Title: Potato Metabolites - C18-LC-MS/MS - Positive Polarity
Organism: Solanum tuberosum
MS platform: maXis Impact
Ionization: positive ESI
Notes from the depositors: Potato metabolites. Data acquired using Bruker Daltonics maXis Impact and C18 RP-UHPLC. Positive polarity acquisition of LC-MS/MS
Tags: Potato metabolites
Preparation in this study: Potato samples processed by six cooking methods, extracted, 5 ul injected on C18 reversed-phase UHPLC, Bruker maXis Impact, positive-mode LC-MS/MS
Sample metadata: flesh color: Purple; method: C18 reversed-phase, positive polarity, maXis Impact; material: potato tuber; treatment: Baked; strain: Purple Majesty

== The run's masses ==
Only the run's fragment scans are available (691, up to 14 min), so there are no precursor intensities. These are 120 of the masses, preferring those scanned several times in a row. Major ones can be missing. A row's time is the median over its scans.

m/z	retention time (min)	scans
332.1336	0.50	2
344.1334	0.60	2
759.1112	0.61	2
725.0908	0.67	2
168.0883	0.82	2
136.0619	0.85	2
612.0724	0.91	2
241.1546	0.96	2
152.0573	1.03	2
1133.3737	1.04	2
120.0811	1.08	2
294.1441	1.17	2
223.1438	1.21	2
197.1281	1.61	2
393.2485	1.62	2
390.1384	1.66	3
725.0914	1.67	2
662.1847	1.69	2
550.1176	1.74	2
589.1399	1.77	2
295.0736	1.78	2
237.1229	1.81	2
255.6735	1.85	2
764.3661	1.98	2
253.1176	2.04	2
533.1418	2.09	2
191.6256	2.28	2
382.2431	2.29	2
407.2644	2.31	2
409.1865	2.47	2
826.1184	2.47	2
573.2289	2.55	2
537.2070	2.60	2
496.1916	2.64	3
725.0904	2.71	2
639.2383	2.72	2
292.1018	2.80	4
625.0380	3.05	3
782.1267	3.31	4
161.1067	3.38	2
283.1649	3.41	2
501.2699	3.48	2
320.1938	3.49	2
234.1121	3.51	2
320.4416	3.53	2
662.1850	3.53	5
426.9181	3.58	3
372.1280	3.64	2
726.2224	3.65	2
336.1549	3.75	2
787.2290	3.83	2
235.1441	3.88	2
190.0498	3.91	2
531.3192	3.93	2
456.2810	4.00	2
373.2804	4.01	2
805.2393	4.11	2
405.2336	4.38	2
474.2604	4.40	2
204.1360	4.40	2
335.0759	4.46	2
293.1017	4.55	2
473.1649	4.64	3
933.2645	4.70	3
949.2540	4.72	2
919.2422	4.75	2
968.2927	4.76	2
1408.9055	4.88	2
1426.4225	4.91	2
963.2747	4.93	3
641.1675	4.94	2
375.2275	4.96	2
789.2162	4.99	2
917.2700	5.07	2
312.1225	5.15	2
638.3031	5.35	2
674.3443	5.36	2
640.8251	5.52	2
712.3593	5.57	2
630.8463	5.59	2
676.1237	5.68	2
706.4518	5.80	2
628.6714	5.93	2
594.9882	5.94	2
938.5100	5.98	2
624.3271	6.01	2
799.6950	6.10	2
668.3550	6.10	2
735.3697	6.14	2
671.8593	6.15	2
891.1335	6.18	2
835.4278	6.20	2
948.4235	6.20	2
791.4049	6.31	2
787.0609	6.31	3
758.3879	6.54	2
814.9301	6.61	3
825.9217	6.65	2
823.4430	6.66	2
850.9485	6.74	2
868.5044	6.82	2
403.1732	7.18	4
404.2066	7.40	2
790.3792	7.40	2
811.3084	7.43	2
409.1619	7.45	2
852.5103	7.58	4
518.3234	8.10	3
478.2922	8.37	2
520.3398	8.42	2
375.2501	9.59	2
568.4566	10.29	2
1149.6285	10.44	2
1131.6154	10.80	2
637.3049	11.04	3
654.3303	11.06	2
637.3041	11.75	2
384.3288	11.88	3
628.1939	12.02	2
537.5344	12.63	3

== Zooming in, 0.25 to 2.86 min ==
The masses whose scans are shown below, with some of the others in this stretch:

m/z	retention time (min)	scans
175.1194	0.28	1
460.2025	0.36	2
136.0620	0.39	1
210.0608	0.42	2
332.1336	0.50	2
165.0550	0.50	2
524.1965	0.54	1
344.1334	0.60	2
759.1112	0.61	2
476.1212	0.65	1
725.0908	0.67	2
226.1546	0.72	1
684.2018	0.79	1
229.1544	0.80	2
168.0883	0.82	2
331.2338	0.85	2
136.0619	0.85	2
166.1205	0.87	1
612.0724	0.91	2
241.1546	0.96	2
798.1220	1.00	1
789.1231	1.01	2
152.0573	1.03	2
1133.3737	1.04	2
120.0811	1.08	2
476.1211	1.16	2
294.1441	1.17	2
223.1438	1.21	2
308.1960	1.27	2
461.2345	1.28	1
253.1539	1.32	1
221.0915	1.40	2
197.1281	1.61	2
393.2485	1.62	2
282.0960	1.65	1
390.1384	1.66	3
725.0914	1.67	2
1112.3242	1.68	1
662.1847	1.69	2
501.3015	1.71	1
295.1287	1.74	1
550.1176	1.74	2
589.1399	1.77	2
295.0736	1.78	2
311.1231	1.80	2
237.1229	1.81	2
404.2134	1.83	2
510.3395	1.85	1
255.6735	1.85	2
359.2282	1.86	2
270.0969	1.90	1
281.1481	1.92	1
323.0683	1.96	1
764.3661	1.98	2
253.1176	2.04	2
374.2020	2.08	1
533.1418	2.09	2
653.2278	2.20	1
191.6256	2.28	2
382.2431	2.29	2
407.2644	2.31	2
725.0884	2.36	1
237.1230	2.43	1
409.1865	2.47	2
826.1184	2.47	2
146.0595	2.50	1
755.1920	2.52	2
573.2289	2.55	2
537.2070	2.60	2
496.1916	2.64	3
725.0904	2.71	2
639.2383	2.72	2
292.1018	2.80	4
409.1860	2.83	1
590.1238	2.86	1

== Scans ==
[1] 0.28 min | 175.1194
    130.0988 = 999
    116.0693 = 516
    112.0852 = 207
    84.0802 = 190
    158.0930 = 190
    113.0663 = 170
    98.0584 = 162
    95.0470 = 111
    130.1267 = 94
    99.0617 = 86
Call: Losses from the precursor: NH3 to 158.0930, CH3NO to 130.0988. Small ions: 116.0693 C5H10NO2+, 84.0802 C5H10N+. Often a marker: 84.0802 (lysine or pipecolate immonium); isomers are possible. No confident formula. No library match.

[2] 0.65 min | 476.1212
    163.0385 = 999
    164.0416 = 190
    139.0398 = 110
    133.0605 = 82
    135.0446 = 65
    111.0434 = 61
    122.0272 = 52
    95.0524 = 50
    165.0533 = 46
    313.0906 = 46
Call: Ion formula C19H26NO11S+; adduct and structure open.
Assigned peaks: 111.0434 = C6H7O2+; 122.0272 = C3H8NO2S+; 135.0446 = C8H7O2+; 139.0398 = C7H7O3+; 163.0385 = C9H7O3+; 165.0533 = C9H9O3+

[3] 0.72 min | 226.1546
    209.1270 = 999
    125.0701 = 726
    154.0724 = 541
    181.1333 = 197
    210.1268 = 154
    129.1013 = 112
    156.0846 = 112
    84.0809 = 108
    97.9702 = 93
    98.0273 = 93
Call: Ion formula probably C11H20N3O2+.
Assigned peaks: 84.0809 = C5H10N+; 125.0701 = C6H9N2O+; 181.1333 = C10H17N2O+ (loss of CH3NO); 209.1270 = C11H17N2O2+ (loss of NH3)

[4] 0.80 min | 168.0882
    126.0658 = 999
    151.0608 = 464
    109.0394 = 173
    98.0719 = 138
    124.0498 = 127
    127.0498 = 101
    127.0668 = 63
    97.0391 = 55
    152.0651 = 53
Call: Likely formula C6H9N5O ([M+H]+, ion C6H10N5O+). Class: Diazines.
Assigned peaks: 97.0391 = C4H5N2O+ (loss of C2H5N3); 98.0719 = C4H8N3+ (loss of C2H2N2O); 109.0394 = C5H5N2O+ (loss of CH5N3); 124.0498 = C5H6N3O+ (loss of CH4N2); 126.0658 = C5H8N3O+ (loss of CH2N2); 151.0608 = C6H7N4O+ (loss of NH3)

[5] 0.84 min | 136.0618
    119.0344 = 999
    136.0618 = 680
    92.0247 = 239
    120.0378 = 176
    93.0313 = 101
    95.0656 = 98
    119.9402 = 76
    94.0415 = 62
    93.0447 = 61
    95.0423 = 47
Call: Ion formula C5H6N5+; adduct and structure open.
Assigned peaks: 92.0247 = C4H2N3+ (loss of CH4N2); 119.0344 = C5H3N4+ (loss of NH3); 136.0618 = C5H6N5+ precursor

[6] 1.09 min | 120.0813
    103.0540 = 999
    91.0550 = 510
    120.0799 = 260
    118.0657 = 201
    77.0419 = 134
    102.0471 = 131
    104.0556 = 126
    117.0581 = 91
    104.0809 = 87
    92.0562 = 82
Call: Ion formula C8H10N+; adduct and structure open. May be an in-source fragment.
Assigned peaks: 91.0550 = C7H7+ (loss of CH3N); 103.0540 = C8H7+ (loss of NH3)

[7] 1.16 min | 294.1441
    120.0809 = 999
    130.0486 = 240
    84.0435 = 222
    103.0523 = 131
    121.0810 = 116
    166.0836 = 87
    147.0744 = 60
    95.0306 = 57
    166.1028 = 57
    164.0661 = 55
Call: Likely formula C14H19N3O4 ([M+H]+, ion C14H20N3O4+). Class: Carboxylic acids and derivatives.
Ranked candidates for C14H19N3O4 [M+H]+: Phe-Gln, NC(=O)CCC(NC(=O)C(N)Cc1ccccc1)C(=O)O, p=0.20; Phenylalanyl-Gamma-glutamate, NC(CCC(=O)NC(=O)C(N)Cc1ccccc1)C(=O)O, p=0.05; Gln-Phe, NC(=O)CCC(N)C(=O)NC(Cc1ccccc1)C(=O)O, p=0.04; NC(=O)C(CCC(=O)O)NC(=O)C(N)Cc1ccccc1 (in silico), p=0.03; other, p=0.68
Assigned peaks: 84.0435 = C4H6NO+; 130.0486 = C5H8NO3+; 164.0661 = C4H10N3O4+

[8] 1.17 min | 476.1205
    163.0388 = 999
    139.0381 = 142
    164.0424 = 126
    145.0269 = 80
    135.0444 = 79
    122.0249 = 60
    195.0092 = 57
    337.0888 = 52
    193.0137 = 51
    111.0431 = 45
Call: Ion formula C19H26NO11S+; adduct and structure open.
Assigned peaks: 111.0431 = C6H7O2+; 122.0249 = C6H4NO2+; 135.0444 = C8H7O2+; 139.0381 = C7H7O3+; 145.0269 = C9H5O2+; 163.0388 = C9H7O3+; 193.0137 = C9H5O5+; 337.0888 = C16H17O8+

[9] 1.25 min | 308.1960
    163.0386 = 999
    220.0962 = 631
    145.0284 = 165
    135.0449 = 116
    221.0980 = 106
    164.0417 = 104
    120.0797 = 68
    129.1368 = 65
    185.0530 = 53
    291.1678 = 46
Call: Likely formula C16H25N3O3 ([M+H]+, ion C16H26N3O3+).
Ranked candidates for C16H25N3O3 [M+H]+: N-caffeoylspermidine, NCCCCNCCCNC(=O)C=Cc1ccc(O)c(O)c1, p=0.33; NCCCNCCCCNC(=O)C=Cc1ccc(O)c(O)c1 (in silico), p=0.14; other, p=0.53
Assigned peaks: 135.0449 = C8H7O2+; 145.0284 = C9H5O2+; 163.0386 = C9H7O3+; 220.0962 = C12H14NO3+ (loss of C4H12N2); 291.1678 = C16H23N2O3+ (loss of NH3)

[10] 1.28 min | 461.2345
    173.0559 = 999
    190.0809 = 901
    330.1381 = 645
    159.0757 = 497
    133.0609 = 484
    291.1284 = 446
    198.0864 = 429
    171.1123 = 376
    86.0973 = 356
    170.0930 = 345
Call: Likely formula C18H32N6O8 ([M+H]+, ion C18H33N6O8+).
Assigned peaks: 86.0973 = C5H12N+; 133.0609 = C4H9N2O3+; 159.0757 = C6H11N2O3+; 170.0930 = C7H12N3O2+; 171.1123 = C8H15N2O2+; 198.0864 = C8H12N3O3+; 291.1284 = C10H19N4O6+; 330.1381 = C12H20N5O6+

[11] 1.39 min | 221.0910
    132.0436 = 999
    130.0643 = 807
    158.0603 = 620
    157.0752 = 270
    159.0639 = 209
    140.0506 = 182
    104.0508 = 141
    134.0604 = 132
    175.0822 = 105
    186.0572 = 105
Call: Likely formula C11H12N2O3 ([M+H]+, ion C11H13N2O3+). Class: Indoles and derivatives.
Ranked candidates for C11H12N2O3 [M+H]+: Oxindolylalanine, NC(CC1C(=O)Nc2ccccc21)C(=O)O, p=0.39; 2-amino-3-(3-hydroxyindol-3-yl)propanoic acid, NC(CC1(O)C=Nc2ccccc21)C(=O)O, p=0.05; 2-(3-amino-2-oxo-3,4-dihydro-1H-quinolin-4-yl)acetic acid, NC1C(=O)Nc2ccccc2C1CC(=O)O, p=0.04; NC1CC2(O)C(O)c3ccccc3N2C1=O (in silico), p=0.03; other, p=0.49
Assigned peaks: 130.0643 = C9H8N+ (loss of C2H5NO3); 132.0436 = C8H6NO+ (loss of C3H7NO2); 134.0604 = C8H8NO+ (loss of C3H5NO2); 140.0506 = C10H6N+; 157.0752 = C10H9N2+ (loss of CH2O2 + H2O); 158.0603 = C10H8NO+ (loss of CH5NO2)

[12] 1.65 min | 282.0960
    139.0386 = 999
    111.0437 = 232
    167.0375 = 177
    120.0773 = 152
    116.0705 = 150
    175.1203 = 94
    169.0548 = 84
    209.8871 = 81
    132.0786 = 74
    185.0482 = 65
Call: Candidate ion formulas, none certain: C13H16NO6+, score 0.74. The first would be C13H15NO6 as [M+H]+. Under C13H16NO6+: fragment formulas: 139.0386 C7H7O3+, 116.0705 C5H10NO2+, 111.0437 C6H7O2+. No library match.

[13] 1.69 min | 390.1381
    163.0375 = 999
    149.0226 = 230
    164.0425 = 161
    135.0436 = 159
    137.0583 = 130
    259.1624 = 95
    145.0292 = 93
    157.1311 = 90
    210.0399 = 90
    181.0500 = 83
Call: Likely formula C16H20O10 ([M+NH4]+, ion C16H24NO10+). This scan alone may not settle the call.
Assigned peaks: 135.0436 = C8H7O2+; 137.0583 = C8H9O2+; 145.0292 = C9H5O2+; 149.0226 = C8H5O3+; 163.0375 = C9H7O3+; 181.0500 = C9H9O4+; 210.0399 = C9H8NO5+

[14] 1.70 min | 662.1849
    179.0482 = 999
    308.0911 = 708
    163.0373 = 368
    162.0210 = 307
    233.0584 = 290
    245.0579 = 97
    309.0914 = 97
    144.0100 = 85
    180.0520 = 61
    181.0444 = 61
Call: Likely formula C26H35N3O15S ([M+H]+, ion C26H36N3O15S+). Class: Carboxylic acids and derivatives.
Assigned peaks: 144.0100 = C5H6NO2S+; 162.0210 = C5H8NO3S+; 181.0444 = C4H9N2O6+

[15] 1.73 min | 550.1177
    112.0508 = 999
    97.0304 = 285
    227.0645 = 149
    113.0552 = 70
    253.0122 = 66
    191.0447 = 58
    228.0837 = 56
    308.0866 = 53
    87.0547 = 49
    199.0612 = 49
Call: Likely formula C18H24N5O13P ([M+H]+, ion C18H25N5O13P+).
Ranked candidates for C18H24N5O13P [M+H]+: Nc1ccn(C2OC(CO)C(OP(=O)(O)OCC3OC(n4ccc(=O)[nH]c4=O)C(O)C3O)C2O)c(=O)n1, p=0.22; Nc1ccn(C2OC(COP(=O)(O)OC3C(CO)OC(n4ccc(=O)[nH]c4=O)C3O)C(O)C2O)c(=O)n1, p=0.19; Nc1ccn(C2OC(COP(=O)(O)OC3C(O)C(CO)OC3n3ccc(=O)[nH]c3=O)C(O)C2O)c(=O)n1, p=0.08; Nc1ccn(C2OC(CO)C(C(OP(=O)(O)O)C3OC(n4ccc(=O)[nH]c4=O)C(O)C3O)C2O)c(=O)n1, p=0.06; Nc1ccn(C2OC(CC3(CO)OC(n4ccc(=O)[nH]c4=O)C(O)C3OP(=O)(O)O)C(O)C2O)c(=O)n1, p=0.06; other, p=0.39
Assigned peaks: 87.0547 = C3H7N2O+; 191.0447 = C9H7N2O3+

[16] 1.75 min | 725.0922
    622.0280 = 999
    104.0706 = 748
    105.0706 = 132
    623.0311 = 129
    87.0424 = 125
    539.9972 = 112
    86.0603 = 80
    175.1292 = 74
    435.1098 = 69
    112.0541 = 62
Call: Small ions: 105.0706 C8H9+, 104.0706 C4H10NO2+, 86.0603 C4H8NO+. No confident formula. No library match.

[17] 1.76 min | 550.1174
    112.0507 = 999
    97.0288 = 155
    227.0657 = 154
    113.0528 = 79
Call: Likely formula C18H24N5O13P ([M+H]+, ion C18H25N5O13P+).
Ranked candidates for C18H24N5O13P [M+H]+: Nc1ccn(C2OC(CO)C(OP(=O)(O)OCC3OC(n4ccc(=O)[nH]c4=O)C(O)C3O)C2O)c(=O)n1, p=0.44; Nc1ccn(C2OC(COP(=O)(O)OC3C(CO)OC(n4ccc(=O)[nH]c4=O)C3O)C(O)C2O)c(=O)n1, p=0.29; Nc1ccn(C2OC(COP(=O)(O)OC3C(O)C(CO)OC3n3ccc(=O)[nH]c3=O)C(O)C2O)c(=O)n1, p=0.05; other, p=0.22
Assigned peaks: 97.0288 = C5H5O2+; 112.0507 = C4H6N3O+; 227.0657 = C9H11N2O5+

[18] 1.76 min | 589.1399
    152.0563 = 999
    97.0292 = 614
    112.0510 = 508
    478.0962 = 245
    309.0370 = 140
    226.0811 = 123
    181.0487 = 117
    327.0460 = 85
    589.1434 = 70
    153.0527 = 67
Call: Tentatively Nc1ccn(C2OC(COP(=O)(O)OC3C(CO)OC(n4cnc5c(=O)[nH]c(N)nc54)C3O)C(O)C2O)c(=O)n1 or a related isomer (C19H25N8O12P, [M+H]+).
Ranked candidates for C19H25N8O12P [M+H]+: Nc1ccn(C2OC(COP(=O)(O)OC3C(CO)OC(n4cnc5c(=O)[nH]c(N)nc54)C3O)C(O)C2O)c(=O)n1, p=0.14; N=c1ccn(C2OC(CO)C(O)C2OP(=O)(O)OCC2OC(n3cnc4c(O)nc(=N)[nH]c43)C(O)C2O)c(O)n1, p=0.12; Nc1ccn(C2OC(CO)C(OP(=O)(O)OCC3OC(n4cnc5c(=O)[nH]c(N)nc54)C(O)C3O)C2O)c(=O)n1, p=0.06; other, p=0.68
Assigned peaks: 97.0292 = C5H5O2+; 589.1434 = C19H26N8O12P+ precursor

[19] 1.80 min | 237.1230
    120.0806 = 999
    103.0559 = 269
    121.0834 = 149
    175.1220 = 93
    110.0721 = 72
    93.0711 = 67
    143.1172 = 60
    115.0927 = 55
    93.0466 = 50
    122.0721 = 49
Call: Likely formula C12H16N2O3 ([M+H]+, ion C12H17N2O3+).
Assigned peaks: 93.0711 = C7H9+; 175.1220 = C11H15N2+ (loss of CH2O3)

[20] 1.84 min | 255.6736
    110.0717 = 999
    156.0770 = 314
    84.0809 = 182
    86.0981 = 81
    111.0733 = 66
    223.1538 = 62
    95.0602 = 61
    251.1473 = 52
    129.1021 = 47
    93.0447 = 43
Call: No confident formula. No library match.

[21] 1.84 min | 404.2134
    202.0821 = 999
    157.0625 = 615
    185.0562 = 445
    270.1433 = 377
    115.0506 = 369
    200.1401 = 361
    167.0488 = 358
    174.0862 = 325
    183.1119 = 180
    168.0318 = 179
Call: Likely formula C16H29N5O7 ([M+H]+, ion C16H30N5O7+).
Ranked candidates for C16H29N5O7 [M+H]+: CC(C)CC(NC(=O)C(CC(N)=O)NC(=O)C(N)CO)C(=O)NC(C)C(=O)O (in silico), p=0.12; CCC(C)C(NC(=O)C(CC(N)=O)NC(=O)C(N)CO)C(=O)NC(C)C(=O)O (in silico), p=0.04; other, p=0.84
Assigned peaks: 115.0506 = C4H7N2O2+; 167.0488 = C12H7O+; 174.0862 = C6H12N3O3+; 183.1119 = C9H15N2O2+; 185.0562 = C7H9N2O4+; 200.1401 = C9H18N3O2+; 202.0821 = C7H12N3O4+; 270.1433 = C12H20N3O4+

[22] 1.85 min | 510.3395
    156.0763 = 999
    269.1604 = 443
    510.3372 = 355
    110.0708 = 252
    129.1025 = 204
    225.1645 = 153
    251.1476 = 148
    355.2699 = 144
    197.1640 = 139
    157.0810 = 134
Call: Likely formula C24H43N7O5 ([M+H]+, ion C24H44N7O5+). Class: Polypeptides.
Assigned peaks: 110.0708 = C5H8N3+; 156.0763 = C6H10N3O2+; 197.1640 = C11H21N2O+; 225.1645 = C17H21+; 269.1604 = C12H21N4O3+; 355.2699 = C18H35N4O3+; 510.3372 = C24H44N7O5+ precursor

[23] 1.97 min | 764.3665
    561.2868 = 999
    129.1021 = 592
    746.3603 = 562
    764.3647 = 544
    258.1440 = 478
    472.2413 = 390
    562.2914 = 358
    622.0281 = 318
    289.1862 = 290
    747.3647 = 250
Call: Tentatively CC(=O)NC1C(O)OC(CO)C(O)C1OC(C)C(=O)NC(C)C(=O)NC(CCC(=O)NC(CCCCN)C(=O)NC(C)C(=O)NC(C)C(=O)O)C(=O)O or a related isomer (C31H53N7O15, [M+H]+).
Ranked candidates for C31H53N7O15 [M+H]+: CC(=O)NC1C(O)OC(CO)C(O)C1OC(C)C(=O)NC(C)C(=O)NC(CCC(=O)NC(CCCCN)C(=O)NC(C)C(=O)NC(C)C(=O)O)C(=O)O, p=0.42; other, p=0.58
Assigned peaks: 289.1862 = C12H25N4O4+; 746.3603 = C31H52N7O14+ (loss of H2O); 764.3647 = C31H54N7O15+ precursor

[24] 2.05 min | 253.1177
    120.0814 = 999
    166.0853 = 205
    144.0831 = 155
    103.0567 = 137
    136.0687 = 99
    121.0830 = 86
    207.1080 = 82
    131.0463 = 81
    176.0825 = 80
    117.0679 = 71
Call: Likely formula C12H16N2O4 ([M+H]+, ion C12H17N2O4+). Class: Carboxylic acids and derivatives.
Assigned peaks: 131.0463 = C4H7N2O3+; 166.0853 = C9H12NO2+ (loss of C3H5NO2)

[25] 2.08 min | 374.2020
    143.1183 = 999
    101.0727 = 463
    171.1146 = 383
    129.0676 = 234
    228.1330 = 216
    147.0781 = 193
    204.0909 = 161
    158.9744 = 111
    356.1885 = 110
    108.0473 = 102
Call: No confident formula. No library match.

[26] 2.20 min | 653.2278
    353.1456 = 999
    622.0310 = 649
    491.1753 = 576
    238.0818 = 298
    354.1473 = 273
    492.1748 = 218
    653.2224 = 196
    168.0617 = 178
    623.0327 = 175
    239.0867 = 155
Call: Losses from the precursor: C6H10O5 to 491.1753. No confident formula. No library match.

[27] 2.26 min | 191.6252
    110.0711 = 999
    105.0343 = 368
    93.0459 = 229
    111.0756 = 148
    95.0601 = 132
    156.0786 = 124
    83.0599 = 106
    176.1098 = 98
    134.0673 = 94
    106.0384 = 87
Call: No confident formula. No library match.

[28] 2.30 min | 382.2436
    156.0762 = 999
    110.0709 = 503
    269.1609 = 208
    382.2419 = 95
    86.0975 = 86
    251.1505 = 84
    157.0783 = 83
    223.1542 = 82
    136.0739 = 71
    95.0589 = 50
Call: Tentatively CCC(C)C(NC(=O)C(N)CC(C)C)C(=O)NC(Cc1cnc[nH]1)C(=O)O or a related isomer (C18H31N5O4, [M+H]+).
Assigned peaks: 86.0975 = C5H12N+; 110.0709 = C5H8N3+; 156.0762 = C6H10N3O2+; 223.1542 = C11H19N4O+; 251.1505 = C12H19N4O2+; 269.1609 = C12H21N4O3+; 382.2419 = C18H32N5O4+ precursor

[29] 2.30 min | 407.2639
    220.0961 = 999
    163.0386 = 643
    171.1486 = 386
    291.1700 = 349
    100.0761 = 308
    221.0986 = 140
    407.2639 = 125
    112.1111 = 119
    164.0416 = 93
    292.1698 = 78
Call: Likely formula C21H34N4O4 ([M+H]+, ion C21H35N4O4+).
Assigned peaks: 100.0761 = C5H10NO+; 112.1111 = C7H14N+; 163.0386 = C9H7O3+; 171.1486 = C9H19N2O+; 220.0961 = C12H14NO3+; 291.1700 = C16H23N2O3+; 292.1698 = C20H22NO+; 407.2639 = C21H35N4O4+ precursor

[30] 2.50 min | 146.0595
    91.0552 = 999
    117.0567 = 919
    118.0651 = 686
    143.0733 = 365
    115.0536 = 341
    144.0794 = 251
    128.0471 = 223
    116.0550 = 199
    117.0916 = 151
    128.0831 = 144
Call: Ion formula C9H8NO+; adduct and structure open. Class: Indoles and derivatives.
Assigned peaks: 91.0552 = C7H7+ (loss of C2HNO); 118.0651 = C8H8N+ (loss of CO)

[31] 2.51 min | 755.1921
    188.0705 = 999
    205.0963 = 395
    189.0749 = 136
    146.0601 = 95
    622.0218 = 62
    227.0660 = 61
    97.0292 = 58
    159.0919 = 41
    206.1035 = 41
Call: Small ions: 97.0292 C5H5O2+. Candidate ion formulas, none certain: C35H35N2O17+, score 0.09; C23H39N4O24+, score 0.08. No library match.

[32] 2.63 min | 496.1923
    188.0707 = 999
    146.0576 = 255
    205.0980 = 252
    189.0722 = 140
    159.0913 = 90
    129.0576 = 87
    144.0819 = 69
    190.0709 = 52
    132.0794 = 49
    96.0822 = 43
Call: Likely formula C22H29N3O10 ([M+H]+, ion C22H30N3O10+).
Assigned peaks: 132.0794 = C9H10N+; 144.0819 = C10H10N+; 159.0913 = C10H11N2+; 188.0707 = C11H10NO2+; 190.0709 = C7H12NO5+; 205.0980 = C11H13N2O2+

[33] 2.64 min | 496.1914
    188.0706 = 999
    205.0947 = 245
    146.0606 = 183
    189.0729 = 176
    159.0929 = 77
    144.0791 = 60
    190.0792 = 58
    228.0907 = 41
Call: Ion formula C22H30N3O10+; adduct and structure open.
Assigned peaks: 146.0606 = C9H8NO+; 159.0929 = C10H11N2+; 188.0706 = C11H10NO2+

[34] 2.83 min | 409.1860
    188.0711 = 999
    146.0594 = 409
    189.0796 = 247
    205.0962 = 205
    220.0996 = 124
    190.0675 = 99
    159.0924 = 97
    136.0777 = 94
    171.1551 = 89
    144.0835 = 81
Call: Likely formula C22H24N4O4 ([M+H]+, ion C22H25N4O4+).
Assigned peaks: 146.0594 = C9H8NO+; 159.0924 = C10H11N2+; 188.0711 = C11H10NO2+; 205.0962 = C11H13N2O2+

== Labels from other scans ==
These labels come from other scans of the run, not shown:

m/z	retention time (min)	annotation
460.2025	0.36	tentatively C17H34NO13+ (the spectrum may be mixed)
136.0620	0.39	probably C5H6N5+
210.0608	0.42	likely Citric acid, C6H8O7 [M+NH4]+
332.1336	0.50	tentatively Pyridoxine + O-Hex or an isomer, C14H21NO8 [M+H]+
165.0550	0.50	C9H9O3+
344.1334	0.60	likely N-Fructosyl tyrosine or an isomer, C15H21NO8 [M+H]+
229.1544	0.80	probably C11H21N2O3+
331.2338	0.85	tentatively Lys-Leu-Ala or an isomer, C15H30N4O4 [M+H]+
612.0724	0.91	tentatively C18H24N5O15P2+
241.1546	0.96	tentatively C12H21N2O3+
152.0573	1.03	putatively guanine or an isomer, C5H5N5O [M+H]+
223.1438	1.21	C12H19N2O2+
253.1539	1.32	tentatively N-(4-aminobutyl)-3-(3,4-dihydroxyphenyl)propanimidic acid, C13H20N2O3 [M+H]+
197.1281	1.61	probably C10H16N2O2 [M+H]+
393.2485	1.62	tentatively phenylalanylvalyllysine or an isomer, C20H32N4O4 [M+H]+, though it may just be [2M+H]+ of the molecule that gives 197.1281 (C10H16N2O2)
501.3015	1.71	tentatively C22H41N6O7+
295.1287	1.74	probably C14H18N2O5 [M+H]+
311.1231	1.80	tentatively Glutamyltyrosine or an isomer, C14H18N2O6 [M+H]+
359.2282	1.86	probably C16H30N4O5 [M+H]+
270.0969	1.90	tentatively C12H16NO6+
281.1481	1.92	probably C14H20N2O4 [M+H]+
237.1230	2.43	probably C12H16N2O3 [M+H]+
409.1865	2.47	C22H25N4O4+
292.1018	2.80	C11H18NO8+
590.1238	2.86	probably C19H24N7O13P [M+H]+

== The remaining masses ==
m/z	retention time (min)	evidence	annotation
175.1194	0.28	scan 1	not assigned
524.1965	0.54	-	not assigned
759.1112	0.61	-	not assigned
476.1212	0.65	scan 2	C19H26NO11S+
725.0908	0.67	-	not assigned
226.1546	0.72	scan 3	tentatively C11H20N3O2+
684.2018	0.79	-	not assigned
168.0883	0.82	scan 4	probably C6H9N5O [M+H]+
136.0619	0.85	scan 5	C5H6N5+
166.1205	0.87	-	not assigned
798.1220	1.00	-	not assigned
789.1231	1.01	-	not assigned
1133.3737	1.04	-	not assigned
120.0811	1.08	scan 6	C8H10N+
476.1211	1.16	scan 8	C19H26NO11S+
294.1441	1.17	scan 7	probably C14H19N3O4 [M+H]+
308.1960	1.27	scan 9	probably C16H25N3O3 [M+H]+
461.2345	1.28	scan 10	probably C18H32N6O8 [M+H]+
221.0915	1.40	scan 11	probably C11H12N2O3 [M+H]+
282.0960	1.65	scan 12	not assigned
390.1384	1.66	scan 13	probably C16H20O10 [M+NH4]+
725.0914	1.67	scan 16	not assigned
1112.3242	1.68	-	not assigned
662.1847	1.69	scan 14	probably C26H35N3O15S [M+H]+
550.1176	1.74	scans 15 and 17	probably C18H24N5O13P [M+H]+
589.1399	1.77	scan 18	tentatively Nc1ccn(C2OC(COP(=O)(O)OC3C(CO)OC(n4cnc5c(=O)[nH]c(N)nc54)C3O)C(O)C2O)c(=O)n1 or an isomer, C19H25N8O12P [M+H]+
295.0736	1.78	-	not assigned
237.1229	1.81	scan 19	probably C12H16N2O3 [M+H]+
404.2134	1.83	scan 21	probably C16H29N5O7 [M+H]+
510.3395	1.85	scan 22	probably C24H43N7O5 [M+H]+
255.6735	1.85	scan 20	not assigned
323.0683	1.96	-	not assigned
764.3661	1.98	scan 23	tentatively CC(=O)NC1C(O)OC(CO)C(O)C1OC(C)C(=O)NC(C)C(=O)NC(CCC(=O)NC(CCCCN)C(=O)NC(C)C(=O)NC(C)C(=O)O)C(=O)O or an isomer, C31H53N7O15 [M+H]+
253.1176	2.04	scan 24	probably C12H16N2O4 [M+H]+
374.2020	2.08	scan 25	not assigned
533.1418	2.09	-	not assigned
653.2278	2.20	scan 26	not assigned
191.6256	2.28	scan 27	not assigned
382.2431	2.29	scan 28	tentatively CCC(C)C(NC(=O)C(N)CC(C)C)C(=O)NC(Cc1cnc[nH]1)C(=O)O or an isomer, C18H31N5O4 [M+H]+
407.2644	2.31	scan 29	probably C21H34N4O4 [M+H]+
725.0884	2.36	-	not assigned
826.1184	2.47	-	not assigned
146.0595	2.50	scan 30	C9H8NO+
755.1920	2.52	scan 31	not assigned
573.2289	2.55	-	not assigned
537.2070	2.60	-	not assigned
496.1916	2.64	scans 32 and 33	probably C22H29N3O10 [M+H]+
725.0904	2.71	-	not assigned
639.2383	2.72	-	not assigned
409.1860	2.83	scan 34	probably C22H24N4O4 [M+H]+